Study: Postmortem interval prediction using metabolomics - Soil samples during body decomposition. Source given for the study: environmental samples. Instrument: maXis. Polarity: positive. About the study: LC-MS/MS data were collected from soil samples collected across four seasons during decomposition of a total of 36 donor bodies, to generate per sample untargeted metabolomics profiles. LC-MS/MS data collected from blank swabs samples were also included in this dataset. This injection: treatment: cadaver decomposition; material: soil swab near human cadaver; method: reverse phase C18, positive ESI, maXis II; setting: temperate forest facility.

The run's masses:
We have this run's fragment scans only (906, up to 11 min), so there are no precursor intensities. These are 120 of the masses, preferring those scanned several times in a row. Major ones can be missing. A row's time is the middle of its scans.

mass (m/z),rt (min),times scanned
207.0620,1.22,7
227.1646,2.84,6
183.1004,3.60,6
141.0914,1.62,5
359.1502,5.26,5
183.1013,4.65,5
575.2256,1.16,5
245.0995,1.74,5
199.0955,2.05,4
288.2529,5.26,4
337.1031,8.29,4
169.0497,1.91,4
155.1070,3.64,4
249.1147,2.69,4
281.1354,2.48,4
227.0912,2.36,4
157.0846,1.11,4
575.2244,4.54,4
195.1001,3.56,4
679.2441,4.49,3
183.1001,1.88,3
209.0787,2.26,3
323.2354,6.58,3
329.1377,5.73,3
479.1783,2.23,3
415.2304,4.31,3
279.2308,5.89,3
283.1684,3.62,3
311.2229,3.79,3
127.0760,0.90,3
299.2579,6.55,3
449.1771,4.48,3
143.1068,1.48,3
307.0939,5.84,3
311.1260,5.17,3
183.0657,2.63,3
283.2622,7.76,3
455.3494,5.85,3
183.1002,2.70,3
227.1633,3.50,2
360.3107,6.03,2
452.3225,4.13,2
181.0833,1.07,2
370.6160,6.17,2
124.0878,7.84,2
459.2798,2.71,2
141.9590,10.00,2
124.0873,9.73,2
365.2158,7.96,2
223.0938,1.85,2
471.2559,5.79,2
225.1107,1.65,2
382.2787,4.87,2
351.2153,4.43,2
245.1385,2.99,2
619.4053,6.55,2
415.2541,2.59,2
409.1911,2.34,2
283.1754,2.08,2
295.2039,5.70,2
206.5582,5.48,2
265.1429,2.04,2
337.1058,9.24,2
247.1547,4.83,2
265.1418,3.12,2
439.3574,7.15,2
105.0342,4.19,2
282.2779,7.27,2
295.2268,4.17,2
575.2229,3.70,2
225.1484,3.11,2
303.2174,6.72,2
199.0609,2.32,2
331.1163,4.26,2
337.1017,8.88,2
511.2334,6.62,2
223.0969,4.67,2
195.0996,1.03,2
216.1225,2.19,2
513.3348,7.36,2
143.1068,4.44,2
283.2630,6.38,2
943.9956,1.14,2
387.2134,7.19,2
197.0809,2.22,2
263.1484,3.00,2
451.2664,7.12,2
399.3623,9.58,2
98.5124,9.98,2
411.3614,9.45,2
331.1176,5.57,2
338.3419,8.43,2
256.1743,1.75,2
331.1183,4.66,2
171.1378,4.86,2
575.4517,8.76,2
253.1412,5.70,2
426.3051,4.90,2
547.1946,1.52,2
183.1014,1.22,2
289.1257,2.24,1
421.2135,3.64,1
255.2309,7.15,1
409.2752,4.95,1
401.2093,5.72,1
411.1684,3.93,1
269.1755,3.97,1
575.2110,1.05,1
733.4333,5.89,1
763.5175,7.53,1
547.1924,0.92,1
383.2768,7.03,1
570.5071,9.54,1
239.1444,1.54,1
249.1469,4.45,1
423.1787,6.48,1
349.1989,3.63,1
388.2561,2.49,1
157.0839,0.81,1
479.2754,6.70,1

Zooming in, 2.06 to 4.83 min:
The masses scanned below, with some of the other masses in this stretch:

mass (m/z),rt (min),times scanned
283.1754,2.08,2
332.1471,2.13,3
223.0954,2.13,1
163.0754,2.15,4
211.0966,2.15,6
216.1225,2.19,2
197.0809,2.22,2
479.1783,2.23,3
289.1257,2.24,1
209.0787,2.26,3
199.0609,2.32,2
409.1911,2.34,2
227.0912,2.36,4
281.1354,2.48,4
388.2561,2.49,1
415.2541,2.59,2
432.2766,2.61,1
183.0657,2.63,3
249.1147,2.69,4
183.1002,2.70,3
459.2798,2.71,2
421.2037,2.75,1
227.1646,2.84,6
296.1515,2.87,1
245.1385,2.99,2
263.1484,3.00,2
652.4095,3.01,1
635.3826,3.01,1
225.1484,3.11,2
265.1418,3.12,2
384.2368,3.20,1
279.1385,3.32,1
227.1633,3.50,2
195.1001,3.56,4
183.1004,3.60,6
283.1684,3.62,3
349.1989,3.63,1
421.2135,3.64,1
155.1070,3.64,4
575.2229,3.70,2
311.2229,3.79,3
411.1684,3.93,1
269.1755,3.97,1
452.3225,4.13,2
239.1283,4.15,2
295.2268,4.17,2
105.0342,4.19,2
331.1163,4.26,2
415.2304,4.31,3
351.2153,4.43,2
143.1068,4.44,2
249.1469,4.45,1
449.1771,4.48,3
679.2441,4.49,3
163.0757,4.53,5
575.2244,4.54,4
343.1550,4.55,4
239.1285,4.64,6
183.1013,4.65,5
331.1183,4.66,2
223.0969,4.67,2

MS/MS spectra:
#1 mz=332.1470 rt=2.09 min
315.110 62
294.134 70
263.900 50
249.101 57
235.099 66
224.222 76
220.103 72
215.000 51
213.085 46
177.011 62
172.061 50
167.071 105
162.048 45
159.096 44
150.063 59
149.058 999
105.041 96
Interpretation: The ion is C18H22NO5+. A better scan would help confirm this. Much of the strong signal is not assigned to this ion.

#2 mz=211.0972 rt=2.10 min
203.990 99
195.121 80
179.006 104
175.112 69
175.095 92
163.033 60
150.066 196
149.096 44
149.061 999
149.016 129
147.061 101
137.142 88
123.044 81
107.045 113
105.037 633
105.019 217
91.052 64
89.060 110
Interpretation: [M+H]+ of C11H14O4; best candidate, uncertain: 2-(2-Hydroxyethoxy)ethyl benzoate, O=C(OCCOCCO)c1ccccc1. Class: Benzene and substituted derivatives. A better scan would help confirm this.
Peak formulas, by exact mass: 89.060: C4H9O2+; 105.019: C3H5O4+; 123.044: C7H7O2+; 149.061: C9H9O2+; 149.096: C10H13O+
Possible structures for C11H14O4 [M+H]+ (probability): 2-(2-Hydroxyethoxy)ethyl benzoate, O=C(OCCOCCO)c1ccccc1 0.69; something else 0.31

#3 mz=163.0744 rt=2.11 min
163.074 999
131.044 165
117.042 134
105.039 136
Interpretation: Best ion formula, uncertain: C10H11O2+.

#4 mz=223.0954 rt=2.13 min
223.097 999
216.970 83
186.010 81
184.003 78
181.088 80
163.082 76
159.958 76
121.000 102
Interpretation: Best ion formula, uncertain: C10H16NaO4+. Another ion of the same compound would help confirm this.

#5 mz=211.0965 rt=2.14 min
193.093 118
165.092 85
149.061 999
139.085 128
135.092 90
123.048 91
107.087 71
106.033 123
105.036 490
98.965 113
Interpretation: Likely 2-(2-Hydroxyethoxy)ethyl benzoate, O=C(OCCOCCO)c1ccccc1 (C11H14O4, [M+H]+). Class: Benzene and substituted derivatives. A better scan would help confirm this.
Peak formulas, by exact mass: 107.087: C8H11+; 149.061: C9H9O2+ (piece *CCOC(=O)c1ccccc1); 165.092: C10H13O2+
Possible structures for C11H14O4 [M+H]+ (probability): 2-(2-Hydroxyethoxy)ethyl benzoate, O=C(OCCOCCO)c1ccccc1 0.77; something else 0.23

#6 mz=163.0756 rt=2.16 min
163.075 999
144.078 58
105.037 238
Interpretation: The ion is C10H11O2+. A better scan would help confirm this.

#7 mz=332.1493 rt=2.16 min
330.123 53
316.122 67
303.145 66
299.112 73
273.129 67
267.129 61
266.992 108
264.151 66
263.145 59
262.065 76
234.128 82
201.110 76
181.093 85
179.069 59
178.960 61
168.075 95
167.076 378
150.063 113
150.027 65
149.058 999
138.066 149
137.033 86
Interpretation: The ion is C18H22NO5+. A better scan would help confirm this. Much of the strong signal is not assigned to this ion.

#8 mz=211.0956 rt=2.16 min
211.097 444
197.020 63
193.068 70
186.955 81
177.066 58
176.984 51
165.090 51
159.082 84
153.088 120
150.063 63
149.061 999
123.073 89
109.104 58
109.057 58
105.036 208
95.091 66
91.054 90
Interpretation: Best ion formula, uncertain: C11H15O4+.
Peak formulas, by exact mass: 91.054: C7H7+; 149.061: C9H9O2+; 165.090: C10H13O2+; 211.097: precursor
Possible structures for C11H14O4 [M+H]+ (probability): 2-(2-Hydroxyethoxy)ethyl benzoate, O=C(OCCOCCO)c1ccccc1 0.36; something else 0.64

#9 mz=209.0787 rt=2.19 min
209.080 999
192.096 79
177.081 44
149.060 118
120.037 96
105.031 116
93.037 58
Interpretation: Best ion formula, uncertain: C11H13O4+. A better scan would help confirm this.

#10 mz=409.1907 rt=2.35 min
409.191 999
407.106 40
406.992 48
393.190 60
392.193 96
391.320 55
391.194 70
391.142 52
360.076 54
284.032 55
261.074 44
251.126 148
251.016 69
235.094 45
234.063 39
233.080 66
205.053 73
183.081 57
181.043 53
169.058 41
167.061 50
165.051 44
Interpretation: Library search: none. No confident formula.

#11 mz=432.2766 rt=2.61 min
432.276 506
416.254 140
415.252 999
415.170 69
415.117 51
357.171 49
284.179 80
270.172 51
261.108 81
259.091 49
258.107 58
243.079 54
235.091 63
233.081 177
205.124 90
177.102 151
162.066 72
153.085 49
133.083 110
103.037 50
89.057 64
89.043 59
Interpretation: Likely Nonaethylene glycol, OCCOCCOCCOCCOCCOCCOCCOCCOCCO (C18H38O10, [M+NH4]+). A better scan would help confirm this.
Peak formulas, by exact mass: 205.124: C13H17O2+; 415.252: C18H39O10+; 432.276: precursor
Possible structures for C18H38O10 [M+NH4]+ (probability): Nonaethylene glycol, OCCOCCOCCOCCOCCOCCOCCOCCOCCO 0.71; something else 0.29

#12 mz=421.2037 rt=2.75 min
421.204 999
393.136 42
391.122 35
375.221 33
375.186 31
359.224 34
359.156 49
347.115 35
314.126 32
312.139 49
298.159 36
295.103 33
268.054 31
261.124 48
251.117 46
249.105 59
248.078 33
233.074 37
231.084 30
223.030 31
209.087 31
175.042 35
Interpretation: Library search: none. Formula candidates: C24H29N4OS+ 0.10.

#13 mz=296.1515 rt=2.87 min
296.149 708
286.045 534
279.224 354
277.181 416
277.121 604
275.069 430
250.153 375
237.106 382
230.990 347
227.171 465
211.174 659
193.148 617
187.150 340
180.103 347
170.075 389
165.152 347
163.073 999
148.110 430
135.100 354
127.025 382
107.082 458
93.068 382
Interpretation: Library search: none. No confident formula. Fragments with one fitting formula: 135.100 C6H15O3+.

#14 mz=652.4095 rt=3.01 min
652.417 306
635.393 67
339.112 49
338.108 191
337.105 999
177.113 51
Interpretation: Best ion formula, uncertain: C28H62NO15+.

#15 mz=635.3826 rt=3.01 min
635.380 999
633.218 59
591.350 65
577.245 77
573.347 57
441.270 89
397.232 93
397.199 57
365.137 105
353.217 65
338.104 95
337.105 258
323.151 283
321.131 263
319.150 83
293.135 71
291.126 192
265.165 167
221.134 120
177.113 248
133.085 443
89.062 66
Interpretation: Likely HO-PEG14-OH, OCCOCCOCCOCCOCCOCCOCCOCCOCCOCCOCCOCCOCCOCCO (C28H58O15, [M+H]+). Class: Organooxygen compounds.
Peak formulas, by exact mass: 133.085: C6H13O3+ (piece *CCOCCOCCO); 177.113: C8H17O4+ (piece *CCOCCOCCOCCO); 221.134: C17H17+; 265.165: C12H25O6+ (piece *CCOCCOCCOCCOCCOCCO); 321.131: C17H21O6+; 323.151: C17H23O6+; 353.217: C16H33O8+ (piece *CCOCCOCCOCCOCCOCCOCCOCCO); 441.270: C20H41O10+ (piece *CCOCCOCCOCCOCCOCCOCCOCCOCCOCCO); 573.347: C26H53O13+ (piece *CCOCCOCCOCCOCCOCCOCCOCCOCCOCCOCCOCCOCCO); 635.380: precursor
Possible structures for C28H58O15 [M+H]+ (probability): HO-PEG14-OH, OCCOCCOCCOCCOCCOCCOCCOCCOCCOCCOCCOCCOCCOCCO 0.83; something else 0.17

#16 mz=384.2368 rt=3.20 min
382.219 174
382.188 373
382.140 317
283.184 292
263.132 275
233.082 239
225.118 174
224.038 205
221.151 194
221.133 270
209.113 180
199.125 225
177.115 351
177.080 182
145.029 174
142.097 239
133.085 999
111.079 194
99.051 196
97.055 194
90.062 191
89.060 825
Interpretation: Best ion formula, uncertain: C20H34NO6+.

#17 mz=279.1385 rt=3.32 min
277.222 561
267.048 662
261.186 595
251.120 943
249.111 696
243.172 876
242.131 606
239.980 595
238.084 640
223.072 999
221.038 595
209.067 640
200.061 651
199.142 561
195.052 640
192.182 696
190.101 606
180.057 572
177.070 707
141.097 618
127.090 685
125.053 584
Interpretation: Best ion formula, uncertain: C19H19O2+. Another ion of the same compound would help confirm this. Much of the strong signal is not assigned to this ion.

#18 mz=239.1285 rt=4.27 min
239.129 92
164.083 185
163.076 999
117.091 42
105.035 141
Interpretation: Ion C13H19O4+, likely [M+H]+ of C13H18O4; structure open. Class: Benzene and substituted derivatives.
Peak formulas, by exact mass: 105.035: C7H5O+; 117.091: C6H13O2+; 163.076: C10H11O2+; 239.129: precursor

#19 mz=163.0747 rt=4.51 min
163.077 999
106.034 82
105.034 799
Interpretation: The ion is C10H11O2+. May be an in-source fragment.
Peak formulas, by exact mass: 105.034: C7H5O+; 163.077: precursor

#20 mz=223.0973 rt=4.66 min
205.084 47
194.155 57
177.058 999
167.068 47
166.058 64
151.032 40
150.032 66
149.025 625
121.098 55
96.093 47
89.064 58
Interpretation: The ion is C12H15O4+. A better scan would help confirm this. Much of the strong signal is not assigned to this ion.

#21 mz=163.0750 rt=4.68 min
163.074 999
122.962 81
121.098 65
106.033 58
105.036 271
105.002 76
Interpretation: Best ion formula, uncertain: C10H11O2+. May be an in-source fragment.

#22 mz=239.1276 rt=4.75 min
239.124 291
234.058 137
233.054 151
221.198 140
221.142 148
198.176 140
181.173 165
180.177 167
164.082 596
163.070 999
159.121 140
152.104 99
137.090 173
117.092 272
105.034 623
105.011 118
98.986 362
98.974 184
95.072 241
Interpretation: Ion C13H19O4+, likely [M+H]+ of C13H18O4; structure open. Much of the strong signal is not assigned to this ion.

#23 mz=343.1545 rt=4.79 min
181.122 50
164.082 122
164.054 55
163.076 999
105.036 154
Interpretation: [M+H]+ of C20H22O5; best candidate, uncertain: Di(propylene glycol) dibenzoate, CC(COCC(C)OC(=O)c1ccccc1)OC(=O)c1ccccc1. A better scan would help confirm this.
Peak formulas, by exact mass: 163.076: C10H11O2+; 181.122: C11H17O2+
Possible structures for C20H22O5 [M+H]+ (probability): Di(propylene glycol) dibenzoate, CC(COCC(C)OC(=O)c1ccccc1)OC(=O)c1ccccc1 0.56; 2-(2-benzoyloxypropoxy)propyl benzoate, CC(COC(=O)c1ccccc1)OCC(C)OC(=O)c1ccccc1 0.08; 3-(3-benzoyloxypropoxy)propyl benzoate, O=C(OCCCOCCCOC(=O)c1ccccc1)c1ccccc1 0.06; something else 0.30

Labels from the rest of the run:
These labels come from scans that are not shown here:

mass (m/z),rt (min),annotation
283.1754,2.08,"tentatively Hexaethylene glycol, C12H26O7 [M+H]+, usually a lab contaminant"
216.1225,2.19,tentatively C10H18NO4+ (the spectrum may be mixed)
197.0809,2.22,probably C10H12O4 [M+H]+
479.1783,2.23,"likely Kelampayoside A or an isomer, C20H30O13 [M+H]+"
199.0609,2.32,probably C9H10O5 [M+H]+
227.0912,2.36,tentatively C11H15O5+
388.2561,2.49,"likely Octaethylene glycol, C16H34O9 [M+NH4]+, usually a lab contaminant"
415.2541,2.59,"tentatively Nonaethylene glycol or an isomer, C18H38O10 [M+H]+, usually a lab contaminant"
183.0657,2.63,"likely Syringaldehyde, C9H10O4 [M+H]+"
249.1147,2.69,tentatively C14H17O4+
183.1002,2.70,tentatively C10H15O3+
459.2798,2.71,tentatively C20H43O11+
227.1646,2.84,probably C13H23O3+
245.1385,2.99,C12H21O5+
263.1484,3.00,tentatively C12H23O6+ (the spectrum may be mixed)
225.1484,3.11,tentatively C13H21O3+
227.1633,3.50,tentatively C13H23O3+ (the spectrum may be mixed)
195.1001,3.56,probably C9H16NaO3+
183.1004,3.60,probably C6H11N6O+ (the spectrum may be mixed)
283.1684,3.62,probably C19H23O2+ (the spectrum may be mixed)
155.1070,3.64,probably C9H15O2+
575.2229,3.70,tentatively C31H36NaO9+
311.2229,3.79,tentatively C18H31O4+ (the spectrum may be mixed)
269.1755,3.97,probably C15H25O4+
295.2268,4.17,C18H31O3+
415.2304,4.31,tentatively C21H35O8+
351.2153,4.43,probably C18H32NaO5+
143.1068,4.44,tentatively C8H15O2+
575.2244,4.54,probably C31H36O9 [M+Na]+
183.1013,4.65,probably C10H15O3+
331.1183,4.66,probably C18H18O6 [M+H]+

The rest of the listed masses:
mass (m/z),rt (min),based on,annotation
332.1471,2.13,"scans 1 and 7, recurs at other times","probably C18H22NO5+ (the spectrum may be mixed) (perhaps background, or a peak's tail)"
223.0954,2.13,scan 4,tentatively C10H16NaO4+
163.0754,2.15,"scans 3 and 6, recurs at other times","tentatively C10H11O2+ (perhaps background, or a peak's tail)"
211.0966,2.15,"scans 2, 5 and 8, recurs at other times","likely 2-(2-Hydroxyethoxy)ethyl benzoate, C11H14O4 [M+H]+, usually a lab contaminant (perhaps background, or a peak's tail)"
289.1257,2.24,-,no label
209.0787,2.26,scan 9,tentatively C11H13O4+
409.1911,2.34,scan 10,no label
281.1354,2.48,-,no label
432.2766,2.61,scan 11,"likely Nonaethylene glycol, C18H38O10 [M+NH4]+, usually a lab contaminant"
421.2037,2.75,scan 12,no label
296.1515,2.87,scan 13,no label
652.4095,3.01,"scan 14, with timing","probably [M+NH4]+ of the molecule that gives 635.3826 (likely HO-PEG14-OH), usually a lab contaminant"
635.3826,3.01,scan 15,"likely HO-PEG14-OH, C28H58O15 [M+H]+, usually a lab contaminant"
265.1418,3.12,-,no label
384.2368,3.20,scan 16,tentatively C20H34NO6+
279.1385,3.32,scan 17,tentatively C19H19O2+ (the spectrum may be mixed)
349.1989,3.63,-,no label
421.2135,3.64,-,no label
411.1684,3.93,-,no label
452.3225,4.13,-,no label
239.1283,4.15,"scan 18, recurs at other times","probably C13H18O4 [M+H]+ (perhaps background, or a peak's tail)"
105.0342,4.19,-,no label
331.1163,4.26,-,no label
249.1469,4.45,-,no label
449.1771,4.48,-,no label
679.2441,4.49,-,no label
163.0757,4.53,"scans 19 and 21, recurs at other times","C10H11O2+ (perhaps background, or a peak's tail)"
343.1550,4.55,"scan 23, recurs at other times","tentatively Di(propylene glycol) dibenzoate, C20H22O5 [M+H]+, usually a lab contaminant (perhaps background, or a peak's tail)"
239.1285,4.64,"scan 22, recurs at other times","probably C13H18O4 [M+H]+ (the spectrum may be mixed) (perhaps background, or a peak's tail)"
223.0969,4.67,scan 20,probably C12H15O4+ (the spectrum may be mixed)

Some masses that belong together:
- At 3.01 min, 2 masses probably come from one molecule, likely HO-PEG14-OH (C28H58O15), usually a lab contaminant: 635.3826 [M+H]+ and 652.4095 [M+NH4]+.